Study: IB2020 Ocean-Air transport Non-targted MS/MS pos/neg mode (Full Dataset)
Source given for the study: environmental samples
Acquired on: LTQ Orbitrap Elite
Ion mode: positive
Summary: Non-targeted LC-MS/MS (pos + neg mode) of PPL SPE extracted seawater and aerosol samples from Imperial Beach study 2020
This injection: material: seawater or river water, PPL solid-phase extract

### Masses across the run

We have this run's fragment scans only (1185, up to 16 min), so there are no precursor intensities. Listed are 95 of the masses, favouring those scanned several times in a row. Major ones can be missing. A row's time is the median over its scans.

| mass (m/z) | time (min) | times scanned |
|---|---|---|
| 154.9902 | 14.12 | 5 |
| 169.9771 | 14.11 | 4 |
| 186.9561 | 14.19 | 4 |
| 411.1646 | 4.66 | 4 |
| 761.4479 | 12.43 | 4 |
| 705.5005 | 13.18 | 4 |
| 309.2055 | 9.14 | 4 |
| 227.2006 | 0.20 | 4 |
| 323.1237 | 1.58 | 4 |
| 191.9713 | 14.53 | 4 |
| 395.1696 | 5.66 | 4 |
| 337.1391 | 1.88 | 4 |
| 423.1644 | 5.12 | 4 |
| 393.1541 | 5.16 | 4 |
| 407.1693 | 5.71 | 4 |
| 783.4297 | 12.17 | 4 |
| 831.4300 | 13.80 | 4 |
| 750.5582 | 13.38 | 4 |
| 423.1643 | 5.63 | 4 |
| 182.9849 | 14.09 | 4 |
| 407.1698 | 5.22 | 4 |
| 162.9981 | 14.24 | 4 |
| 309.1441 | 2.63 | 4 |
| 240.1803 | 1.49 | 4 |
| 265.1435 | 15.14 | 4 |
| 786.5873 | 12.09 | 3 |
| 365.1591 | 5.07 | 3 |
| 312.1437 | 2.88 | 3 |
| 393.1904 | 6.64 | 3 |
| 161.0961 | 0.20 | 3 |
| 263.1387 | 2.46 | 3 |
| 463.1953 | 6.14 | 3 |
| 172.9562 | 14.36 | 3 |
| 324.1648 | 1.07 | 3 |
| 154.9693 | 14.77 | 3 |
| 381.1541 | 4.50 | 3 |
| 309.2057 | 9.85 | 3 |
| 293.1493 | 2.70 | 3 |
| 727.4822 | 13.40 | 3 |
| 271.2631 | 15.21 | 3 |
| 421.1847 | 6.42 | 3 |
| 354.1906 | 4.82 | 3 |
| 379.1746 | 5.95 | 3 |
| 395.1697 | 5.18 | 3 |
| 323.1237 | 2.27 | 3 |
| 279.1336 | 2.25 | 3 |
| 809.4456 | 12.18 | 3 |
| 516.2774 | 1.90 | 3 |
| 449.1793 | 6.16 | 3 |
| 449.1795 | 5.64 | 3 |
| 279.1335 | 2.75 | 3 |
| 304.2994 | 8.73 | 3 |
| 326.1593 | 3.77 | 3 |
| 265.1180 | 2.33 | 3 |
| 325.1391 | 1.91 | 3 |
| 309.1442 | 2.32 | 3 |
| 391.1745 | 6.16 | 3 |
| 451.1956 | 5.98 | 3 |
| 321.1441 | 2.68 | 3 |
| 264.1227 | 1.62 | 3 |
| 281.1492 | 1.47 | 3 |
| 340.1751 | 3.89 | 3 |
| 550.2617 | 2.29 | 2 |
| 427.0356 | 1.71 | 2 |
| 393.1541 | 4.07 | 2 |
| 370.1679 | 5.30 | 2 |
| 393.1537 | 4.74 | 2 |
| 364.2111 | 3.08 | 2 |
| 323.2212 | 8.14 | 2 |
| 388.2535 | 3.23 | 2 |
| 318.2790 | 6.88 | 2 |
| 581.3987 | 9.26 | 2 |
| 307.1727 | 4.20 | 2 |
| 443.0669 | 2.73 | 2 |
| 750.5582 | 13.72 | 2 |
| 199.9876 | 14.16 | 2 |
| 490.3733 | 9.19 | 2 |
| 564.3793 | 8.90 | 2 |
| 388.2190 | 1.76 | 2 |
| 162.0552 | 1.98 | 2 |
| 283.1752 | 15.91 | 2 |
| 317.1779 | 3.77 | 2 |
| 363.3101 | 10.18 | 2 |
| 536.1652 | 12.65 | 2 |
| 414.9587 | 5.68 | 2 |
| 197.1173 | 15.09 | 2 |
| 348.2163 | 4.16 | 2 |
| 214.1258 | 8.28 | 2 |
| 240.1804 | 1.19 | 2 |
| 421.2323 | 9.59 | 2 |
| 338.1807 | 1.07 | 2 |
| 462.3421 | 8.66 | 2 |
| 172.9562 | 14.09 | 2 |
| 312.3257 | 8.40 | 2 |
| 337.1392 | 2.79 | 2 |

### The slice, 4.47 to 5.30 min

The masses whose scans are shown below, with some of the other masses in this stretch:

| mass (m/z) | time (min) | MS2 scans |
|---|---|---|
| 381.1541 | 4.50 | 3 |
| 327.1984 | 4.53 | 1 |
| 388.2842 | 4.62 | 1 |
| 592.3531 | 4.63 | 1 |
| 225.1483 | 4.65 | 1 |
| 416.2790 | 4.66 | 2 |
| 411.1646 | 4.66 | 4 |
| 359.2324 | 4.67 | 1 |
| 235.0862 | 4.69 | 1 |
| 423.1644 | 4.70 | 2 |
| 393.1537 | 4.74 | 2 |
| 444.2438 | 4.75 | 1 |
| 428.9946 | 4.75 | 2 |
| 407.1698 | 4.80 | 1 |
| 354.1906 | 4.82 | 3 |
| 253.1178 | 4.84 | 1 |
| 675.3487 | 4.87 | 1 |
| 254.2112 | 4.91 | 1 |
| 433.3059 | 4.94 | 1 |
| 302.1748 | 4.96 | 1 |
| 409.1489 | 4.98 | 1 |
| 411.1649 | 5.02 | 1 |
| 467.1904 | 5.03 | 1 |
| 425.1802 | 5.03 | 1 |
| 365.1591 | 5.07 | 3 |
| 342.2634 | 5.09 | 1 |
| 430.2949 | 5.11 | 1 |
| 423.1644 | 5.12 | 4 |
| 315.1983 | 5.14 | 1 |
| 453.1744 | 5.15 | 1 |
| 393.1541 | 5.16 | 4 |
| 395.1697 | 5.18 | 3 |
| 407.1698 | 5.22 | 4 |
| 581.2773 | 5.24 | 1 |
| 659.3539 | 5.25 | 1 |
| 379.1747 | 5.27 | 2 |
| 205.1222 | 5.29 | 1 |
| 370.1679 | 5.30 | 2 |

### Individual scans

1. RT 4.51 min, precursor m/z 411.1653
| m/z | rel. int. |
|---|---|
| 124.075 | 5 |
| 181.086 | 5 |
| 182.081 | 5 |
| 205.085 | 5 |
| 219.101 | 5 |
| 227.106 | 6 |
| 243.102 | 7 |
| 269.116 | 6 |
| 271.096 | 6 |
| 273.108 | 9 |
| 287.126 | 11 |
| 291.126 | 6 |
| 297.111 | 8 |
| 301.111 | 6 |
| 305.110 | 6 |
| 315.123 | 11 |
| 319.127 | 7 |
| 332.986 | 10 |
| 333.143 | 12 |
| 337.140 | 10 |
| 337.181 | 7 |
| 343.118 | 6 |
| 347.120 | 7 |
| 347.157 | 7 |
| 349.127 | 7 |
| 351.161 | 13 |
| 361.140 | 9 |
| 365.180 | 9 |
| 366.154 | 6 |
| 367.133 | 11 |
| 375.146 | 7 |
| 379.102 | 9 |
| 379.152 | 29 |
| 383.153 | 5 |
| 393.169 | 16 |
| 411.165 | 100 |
Best ion formula, uncertain: C20H27O9+. A better scan would help confirm this.

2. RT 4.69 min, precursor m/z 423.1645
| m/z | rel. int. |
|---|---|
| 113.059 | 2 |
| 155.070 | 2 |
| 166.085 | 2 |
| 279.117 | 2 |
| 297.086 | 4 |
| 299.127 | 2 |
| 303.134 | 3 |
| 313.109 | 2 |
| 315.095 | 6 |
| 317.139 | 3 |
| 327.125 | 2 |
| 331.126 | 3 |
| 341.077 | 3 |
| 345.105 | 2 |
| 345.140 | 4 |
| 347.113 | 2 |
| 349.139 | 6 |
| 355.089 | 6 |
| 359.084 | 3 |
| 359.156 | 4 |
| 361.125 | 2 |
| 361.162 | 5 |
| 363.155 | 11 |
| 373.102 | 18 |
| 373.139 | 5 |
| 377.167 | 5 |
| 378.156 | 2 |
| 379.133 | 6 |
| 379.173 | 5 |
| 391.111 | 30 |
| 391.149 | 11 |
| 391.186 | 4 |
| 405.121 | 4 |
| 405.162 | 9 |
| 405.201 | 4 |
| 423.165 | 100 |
Best ion formula, uncertain: C21H27O9+. A better scan would help confirm this.

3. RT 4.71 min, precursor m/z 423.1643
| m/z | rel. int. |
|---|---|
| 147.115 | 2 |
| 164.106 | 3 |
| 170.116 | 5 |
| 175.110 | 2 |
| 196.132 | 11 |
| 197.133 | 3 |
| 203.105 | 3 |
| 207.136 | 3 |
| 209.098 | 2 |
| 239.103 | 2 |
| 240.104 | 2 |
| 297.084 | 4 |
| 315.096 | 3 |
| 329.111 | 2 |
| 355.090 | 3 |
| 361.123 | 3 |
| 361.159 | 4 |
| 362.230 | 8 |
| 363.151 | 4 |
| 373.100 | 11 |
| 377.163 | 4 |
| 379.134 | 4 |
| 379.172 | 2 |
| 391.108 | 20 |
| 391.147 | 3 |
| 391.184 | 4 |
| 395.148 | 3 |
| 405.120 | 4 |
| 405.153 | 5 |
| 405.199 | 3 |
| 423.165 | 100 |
Best ion formula, uncertain: C21H27O9+. A better scan would help confirm this.

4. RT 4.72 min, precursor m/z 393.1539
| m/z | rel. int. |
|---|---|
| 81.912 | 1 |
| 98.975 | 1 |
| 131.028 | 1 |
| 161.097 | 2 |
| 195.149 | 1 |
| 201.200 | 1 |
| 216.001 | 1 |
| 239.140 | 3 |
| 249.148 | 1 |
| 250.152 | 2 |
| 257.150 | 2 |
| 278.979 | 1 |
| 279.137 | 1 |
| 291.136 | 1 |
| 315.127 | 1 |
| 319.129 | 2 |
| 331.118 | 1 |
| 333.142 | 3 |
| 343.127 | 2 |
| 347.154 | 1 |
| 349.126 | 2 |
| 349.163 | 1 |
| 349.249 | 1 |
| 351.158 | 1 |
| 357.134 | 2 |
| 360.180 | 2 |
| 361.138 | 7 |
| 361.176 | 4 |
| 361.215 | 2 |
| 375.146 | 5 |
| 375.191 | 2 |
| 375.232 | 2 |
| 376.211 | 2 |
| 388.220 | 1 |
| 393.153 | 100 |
Ion formula C20H25O8+; adduct and structure open. A better scan would help confirm this.

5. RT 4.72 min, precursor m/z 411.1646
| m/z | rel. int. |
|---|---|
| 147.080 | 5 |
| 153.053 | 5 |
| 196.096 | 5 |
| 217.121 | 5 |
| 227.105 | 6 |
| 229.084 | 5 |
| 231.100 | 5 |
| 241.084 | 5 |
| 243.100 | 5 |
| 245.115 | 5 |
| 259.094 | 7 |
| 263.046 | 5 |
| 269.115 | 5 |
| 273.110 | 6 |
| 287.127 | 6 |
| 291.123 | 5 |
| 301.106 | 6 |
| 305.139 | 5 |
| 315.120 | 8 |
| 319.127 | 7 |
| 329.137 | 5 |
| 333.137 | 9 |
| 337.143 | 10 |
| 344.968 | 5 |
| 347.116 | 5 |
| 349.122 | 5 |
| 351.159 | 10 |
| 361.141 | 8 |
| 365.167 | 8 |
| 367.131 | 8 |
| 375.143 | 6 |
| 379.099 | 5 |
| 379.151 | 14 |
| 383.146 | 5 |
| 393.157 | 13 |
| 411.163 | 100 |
Likely formula C20H26O9 ([M+H]+, ion C20H27O9+).

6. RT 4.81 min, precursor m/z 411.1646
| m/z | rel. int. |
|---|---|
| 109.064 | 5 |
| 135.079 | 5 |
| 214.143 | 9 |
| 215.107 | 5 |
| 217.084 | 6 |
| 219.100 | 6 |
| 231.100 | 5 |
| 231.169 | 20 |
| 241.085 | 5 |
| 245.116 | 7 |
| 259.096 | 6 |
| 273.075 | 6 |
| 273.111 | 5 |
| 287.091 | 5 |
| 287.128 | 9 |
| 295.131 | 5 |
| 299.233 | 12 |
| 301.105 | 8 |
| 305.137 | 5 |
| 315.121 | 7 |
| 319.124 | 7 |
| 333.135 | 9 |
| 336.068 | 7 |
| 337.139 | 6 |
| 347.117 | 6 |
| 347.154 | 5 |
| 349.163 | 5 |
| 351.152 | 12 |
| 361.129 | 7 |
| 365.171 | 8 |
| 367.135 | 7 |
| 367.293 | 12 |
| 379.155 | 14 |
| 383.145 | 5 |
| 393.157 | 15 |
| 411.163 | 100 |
Best ion formula, uncertain: C20H27O9+.

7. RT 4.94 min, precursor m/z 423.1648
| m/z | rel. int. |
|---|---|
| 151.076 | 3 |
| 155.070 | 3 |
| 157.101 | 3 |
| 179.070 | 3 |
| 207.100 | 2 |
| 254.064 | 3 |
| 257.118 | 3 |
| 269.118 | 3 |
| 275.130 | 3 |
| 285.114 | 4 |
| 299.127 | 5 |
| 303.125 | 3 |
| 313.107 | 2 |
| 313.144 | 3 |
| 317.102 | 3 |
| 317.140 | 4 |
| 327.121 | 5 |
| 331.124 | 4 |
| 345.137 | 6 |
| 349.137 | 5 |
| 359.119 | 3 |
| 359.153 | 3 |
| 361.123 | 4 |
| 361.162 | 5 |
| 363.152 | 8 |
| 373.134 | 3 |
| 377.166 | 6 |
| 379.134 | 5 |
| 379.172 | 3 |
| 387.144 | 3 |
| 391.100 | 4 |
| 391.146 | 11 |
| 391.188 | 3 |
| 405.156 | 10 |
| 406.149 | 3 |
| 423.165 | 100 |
Likely formula C21H26O9 ([M+H]+, ion C21H27O9+).

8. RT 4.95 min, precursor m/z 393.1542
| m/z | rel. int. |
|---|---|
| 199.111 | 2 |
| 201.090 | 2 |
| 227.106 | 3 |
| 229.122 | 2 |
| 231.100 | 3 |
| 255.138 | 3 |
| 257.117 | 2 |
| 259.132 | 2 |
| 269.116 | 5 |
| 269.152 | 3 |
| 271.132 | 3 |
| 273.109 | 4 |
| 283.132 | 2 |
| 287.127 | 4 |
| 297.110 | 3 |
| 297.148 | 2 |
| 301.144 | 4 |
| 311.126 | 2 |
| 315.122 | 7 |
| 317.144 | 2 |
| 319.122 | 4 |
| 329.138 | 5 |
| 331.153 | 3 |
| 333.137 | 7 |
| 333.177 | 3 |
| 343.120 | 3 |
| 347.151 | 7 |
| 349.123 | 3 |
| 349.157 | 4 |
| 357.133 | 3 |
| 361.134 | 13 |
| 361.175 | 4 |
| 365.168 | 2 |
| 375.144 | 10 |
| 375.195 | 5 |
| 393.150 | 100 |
Ion formula C20H25O8+; adduct and structure open. A better scan would help confirm this.

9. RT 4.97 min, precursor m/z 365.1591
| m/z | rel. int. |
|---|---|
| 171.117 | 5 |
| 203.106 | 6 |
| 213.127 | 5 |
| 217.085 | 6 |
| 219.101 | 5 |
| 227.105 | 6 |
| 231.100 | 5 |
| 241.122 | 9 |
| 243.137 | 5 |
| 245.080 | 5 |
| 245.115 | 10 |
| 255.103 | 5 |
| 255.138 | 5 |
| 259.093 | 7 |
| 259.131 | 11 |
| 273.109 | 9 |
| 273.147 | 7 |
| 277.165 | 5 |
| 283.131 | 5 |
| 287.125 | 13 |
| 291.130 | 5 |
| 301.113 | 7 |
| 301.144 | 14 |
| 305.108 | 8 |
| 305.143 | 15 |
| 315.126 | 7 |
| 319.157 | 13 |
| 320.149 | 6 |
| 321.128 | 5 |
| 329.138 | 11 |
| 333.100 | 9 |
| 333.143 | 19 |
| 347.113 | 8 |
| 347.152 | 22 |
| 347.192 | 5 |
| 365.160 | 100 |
Neutral losses: C6H10O4 to 219.101, C6H10O5 to 203.106.

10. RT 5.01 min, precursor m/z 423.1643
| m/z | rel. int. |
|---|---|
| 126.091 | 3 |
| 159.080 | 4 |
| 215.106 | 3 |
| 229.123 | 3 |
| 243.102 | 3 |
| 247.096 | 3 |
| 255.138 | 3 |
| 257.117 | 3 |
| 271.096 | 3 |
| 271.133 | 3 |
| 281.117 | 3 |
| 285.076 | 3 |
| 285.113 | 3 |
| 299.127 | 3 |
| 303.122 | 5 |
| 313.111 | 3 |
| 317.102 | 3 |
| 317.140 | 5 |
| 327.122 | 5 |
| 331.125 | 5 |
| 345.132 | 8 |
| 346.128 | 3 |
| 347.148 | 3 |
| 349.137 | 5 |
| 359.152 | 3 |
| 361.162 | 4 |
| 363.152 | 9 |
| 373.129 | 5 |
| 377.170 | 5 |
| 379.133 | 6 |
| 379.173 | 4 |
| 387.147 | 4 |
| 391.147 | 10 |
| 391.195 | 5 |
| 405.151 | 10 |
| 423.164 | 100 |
Likely formula C21H26O9 ([M+H]+, ion C21H27O9+).

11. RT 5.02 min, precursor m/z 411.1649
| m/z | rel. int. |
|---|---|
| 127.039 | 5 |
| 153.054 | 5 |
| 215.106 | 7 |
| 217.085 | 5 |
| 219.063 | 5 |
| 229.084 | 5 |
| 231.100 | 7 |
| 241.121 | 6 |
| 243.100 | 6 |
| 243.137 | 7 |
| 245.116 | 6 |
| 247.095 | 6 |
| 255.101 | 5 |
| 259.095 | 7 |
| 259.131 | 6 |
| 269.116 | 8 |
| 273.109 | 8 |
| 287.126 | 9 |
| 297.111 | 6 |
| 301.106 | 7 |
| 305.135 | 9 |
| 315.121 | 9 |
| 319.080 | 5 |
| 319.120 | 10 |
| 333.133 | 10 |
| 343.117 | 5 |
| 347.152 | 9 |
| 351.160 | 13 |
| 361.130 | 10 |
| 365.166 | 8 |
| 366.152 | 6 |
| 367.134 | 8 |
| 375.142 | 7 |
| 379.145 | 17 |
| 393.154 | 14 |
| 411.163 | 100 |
Best ion formula, uncertain: C20H27O9+.
Fragment ions:
- 411.163 C20H27O9+ precursor
- 375.142 C20H23O7+ (2 H2O lost)
- 343.117 C19H19O6+
- 315.121 C18H19O5+
- 301.106 C17H17O5+
- 297.111 C18H17O4+
- 287.126 C17H19O4+
- 269.116 C17H17O3+
- 259.131 C16H19O3+
- 259.095 C15H15O4+
- 247.095 C14H15O4+
- 245.116 C15H17O3+
- 243.137 C16H19O2+
- 243.100 C15H15O3+
- 241.121 C16H17O2+
- 231.100 C14H15O3+
- 229.084 C14H13O3+
- 219.063 C12H11O4+
- 217.085 C13H13O3+
- 215.106 C14H15O2+
- 153.054 C8H9O3+
- 127.039 C6H7O3+

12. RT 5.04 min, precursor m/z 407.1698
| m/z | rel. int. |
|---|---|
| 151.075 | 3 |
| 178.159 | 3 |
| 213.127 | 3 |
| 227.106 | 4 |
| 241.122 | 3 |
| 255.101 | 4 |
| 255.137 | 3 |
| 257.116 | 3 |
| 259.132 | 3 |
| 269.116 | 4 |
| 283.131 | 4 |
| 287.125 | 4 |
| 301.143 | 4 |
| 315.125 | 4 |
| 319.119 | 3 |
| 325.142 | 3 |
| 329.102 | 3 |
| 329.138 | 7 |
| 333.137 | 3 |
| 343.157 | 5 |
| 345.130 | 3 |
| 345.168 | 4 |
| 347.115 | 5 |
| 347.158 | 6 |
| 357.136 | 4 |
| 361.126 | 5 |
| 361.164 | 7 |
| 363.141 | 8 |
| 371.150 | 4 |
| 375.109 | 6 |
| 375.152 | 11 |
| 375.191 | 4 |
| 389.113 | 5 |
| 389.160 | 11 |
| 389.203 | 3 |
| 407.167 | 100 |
Best ion formula, uncertain: C21H27O8+.

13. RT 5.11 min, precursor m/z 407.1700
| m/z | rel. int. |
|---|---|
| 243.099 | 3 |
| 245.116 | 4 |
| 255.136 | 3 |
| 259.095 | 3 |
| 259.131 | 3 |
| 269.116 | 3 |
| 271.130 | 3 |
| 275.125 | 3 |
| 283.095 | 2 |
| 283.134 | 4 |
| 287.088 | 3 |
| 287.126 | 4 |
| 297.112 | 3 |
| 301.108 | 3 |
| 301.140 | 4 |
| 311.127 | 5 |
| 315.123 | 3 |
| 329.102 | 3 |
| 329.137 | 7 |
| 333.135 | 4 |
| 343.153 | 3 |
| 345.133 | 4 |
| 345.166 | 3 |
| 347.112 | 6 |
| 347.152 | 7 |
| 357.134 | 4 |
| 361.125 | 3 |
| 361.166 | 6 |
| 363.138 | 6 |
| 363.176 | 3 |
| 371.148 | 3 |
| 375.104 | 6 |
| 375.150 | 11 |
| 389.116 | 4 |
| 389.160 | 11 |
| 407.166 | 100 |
Likely formula C21H26O8 ([M+H]+, ion C21H27O8+).

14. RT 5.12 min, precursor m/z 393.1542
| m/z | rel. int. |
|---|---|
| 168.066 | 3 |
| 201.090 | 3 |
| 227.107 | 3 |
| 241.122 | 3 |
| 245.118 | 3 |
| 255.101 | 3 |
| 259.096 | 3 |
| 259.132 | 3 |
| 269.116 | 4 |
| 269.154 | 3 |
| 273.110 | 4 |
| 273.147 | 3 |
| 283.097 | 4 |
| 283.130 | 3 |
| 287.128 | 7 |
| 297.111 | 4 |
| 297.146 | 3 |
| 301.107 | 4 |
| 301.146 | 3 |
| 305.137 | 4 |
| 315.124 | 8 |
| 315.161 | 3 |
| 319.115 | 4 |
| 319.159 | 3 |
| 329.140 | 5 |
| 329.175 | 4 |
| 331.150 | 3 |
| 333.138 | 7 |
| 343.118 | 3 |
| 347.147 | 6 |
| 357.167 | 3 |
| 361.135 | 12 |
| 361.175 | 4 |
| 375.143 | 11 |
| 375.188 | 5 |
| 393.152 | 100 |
Best ion formula, uncertain: C20H25O8+. A better scan would help confirm this.

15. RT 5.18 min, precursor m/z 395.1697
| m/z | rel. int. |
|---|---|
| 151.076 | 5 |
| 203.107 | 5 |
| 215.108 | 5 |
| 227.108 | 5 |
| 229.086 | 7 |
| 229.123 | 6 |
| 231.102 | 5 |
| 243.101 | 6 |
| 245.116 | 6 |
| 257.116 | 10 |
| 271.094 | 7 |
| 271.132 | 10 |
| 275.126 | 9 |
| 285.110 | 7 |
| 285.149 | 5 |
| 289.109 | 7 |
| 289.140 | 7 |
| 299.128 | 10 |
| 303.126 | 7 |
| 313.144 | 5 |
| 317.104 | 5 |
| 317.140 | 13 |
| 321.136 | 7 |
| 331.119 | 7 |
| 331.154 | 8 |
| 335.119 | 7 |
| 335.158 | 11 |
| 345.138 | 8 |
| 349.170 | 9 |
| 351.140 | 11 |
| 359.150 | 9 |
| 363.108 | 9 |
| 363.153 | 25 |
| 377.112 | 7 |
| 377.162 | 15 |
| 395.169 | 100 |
Ion formula C20H27O8+; adduct and structure open. A better scan would help confirm this.

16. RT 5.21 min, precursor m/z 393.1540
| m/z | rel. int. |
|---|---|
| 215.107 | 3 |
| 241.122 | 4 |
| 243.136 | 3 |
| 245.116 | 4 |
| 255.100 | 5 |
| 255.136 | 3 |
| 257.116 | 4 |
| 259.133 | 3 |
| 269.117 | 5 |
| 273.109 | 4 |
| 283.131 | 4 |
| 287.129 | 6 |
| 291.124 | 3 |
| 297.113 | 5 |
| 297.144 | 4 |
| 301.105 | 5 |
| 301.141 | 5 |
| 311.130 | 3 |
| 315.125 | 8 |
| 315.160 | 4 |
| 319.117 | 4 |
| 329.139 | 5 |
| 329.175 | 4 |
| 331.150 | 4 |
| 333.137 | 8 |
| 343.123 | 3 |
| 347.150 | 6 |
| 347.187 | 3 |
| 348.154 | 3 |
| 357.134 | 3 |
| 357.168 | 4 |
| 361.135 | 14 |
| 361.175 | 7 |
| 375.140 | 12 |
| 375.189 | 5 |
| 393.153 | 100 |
Best ion formula, uncertain: C20H25O8+. A better scan would help confirm this.

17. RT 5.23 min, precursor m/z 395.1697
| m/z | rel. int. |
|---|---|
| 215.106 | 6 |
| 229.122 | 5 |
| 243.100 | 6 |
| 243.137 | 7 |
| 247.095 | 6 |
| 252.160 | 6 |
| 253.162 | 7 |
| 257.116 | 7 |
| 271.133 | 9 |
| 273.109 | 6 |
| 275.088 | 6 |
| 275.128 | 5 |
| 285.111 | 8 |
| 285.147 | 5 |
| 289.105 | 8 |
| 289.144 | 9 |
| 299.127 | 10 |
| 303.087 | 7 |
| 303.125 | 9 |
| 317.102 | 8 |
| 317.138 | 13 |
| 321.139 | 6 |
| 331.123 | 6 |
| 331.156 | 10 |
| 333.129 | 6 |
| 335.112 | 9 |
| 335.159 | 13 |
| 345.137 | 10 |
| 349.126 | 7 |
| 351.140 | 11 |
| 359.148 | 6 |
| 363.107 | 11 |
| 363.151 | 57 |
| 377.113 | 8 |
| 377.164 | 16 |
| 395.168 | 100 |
Likely formula C20H26O8 ([M+H]+, ion C20H27O8+).

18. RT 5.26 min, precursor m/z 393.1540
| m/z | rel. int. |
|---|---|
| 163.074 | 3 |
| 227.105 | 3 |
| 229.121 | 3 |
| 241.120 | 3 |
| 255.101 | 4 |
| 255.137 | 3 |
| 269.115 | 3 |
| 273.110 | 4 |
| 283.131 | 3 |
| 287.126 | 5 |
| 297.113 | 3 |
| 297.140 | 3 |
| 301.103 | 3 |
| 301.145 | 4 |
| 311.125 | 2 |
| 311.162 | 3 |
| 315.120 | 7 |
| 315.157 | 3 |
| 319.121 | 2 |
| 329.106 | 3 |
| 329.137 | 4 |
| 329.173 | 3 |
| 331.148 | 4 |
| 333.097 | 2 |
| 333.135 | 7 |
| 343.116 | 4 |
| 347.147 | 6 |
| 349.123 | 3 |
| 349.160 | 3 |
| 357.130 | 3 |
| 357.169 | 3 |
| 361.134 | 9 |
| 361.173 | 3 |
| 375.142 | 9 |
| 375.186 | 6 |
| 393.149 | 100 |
Neutral losses: H2O to 375.142, 2 H2O to 357.130, CH2O2 to 347.147, CH2O2 + H2O to 329.137.

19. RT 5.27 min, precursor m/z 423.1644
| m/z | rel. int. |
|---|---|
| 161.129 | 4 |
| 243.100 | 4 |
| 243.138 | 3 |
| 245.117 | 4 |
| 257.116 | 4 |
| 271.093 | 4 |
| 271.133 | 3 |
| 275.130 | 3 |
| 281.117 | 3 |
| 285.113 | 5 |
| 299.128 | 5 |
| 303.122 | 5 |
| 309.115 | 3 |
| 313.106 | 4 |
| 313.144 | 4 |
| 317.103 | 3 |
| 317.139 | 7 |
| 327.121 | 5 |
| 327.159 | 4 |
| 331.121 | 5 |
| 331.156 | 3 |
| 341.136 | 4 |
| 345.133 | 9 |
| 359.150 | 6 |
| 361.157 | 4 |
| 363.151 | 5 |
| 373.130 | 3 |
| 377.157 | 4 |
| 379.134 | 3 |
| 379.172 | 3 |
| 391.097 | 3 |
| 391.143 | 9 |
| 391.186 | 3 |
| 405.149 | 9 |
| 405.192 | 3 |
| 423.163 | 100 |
Best ion formula, uncertain: C21H27O9+. A better scan would help confirm this.

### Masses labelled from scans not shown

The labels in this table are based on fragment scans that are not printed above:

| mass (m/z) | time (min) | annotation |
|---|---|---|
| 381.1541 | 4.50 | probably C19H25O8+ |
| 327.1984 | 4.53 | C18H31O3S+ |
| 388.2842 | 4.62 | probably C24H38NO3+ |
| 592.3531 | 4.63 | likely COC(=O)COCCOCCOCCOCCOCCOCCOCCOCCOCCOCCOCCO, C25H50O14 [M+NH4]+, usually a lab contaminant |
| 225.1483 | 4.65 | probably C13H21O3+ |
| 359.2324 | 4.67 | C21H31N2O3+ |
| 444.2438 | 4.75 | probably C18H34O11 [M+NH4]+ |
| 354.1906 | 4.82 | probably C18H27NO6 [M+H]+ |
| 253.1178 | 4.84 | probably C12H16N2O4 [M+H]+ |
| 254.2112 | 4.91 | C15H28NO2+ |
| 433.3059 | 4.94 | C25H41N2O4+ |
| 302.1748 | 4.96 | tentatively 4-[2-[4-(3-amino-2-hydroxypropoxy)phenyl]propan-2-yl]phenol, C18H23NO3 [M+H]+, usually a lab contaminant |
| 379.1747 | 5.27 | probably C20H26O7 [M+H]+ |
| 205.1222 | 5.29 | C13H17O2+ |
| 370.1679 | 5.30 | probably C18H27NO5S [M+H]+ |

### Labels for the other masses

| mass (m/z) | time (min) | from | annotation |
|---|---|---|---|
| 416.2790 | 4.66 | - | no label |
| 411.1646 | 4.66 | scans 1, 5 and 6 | probably C20H26O9 [M+H]+ |
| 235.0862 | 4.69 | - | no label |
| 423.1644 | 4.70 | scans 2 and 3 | tentatively C21H27O9+ |
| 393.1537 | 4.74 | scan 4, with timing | probably [M+H-H2O]+ of the molecule that gives 411.1646 (C20H26O9) |
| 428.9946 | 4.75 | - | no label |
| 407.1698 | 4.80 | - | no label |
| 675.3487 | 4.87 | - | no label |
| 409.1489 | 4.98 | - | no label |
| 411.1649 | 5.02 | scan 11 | tentatively C20H27O9+ |
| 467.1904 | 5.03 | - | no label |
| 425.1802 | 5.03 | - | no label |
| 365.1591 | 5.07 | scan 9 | no label |
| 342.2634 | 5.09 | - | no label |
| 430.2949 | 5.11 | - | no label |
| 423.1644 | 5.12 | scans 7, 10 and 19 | probably C21H26O9 [M+H]+ |
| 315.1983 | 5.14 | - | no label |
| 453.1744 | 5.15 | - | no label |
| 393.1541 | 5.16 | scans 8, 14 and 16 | probably C20H25O8+ |
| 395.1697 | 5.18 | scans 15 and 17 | probably C20H26O8 [M+H]+ |
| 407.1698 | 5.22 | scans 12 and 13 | probably C21H26O8 [M+H]+ |
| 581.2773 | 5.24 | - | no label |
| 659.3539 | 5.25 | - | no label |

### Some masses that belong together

- At 4.66 min, 2 masses probably come from one molecule, C20H26O9: 411.1646 [M+H]+ and 393.1537 [M+H-H2O]+.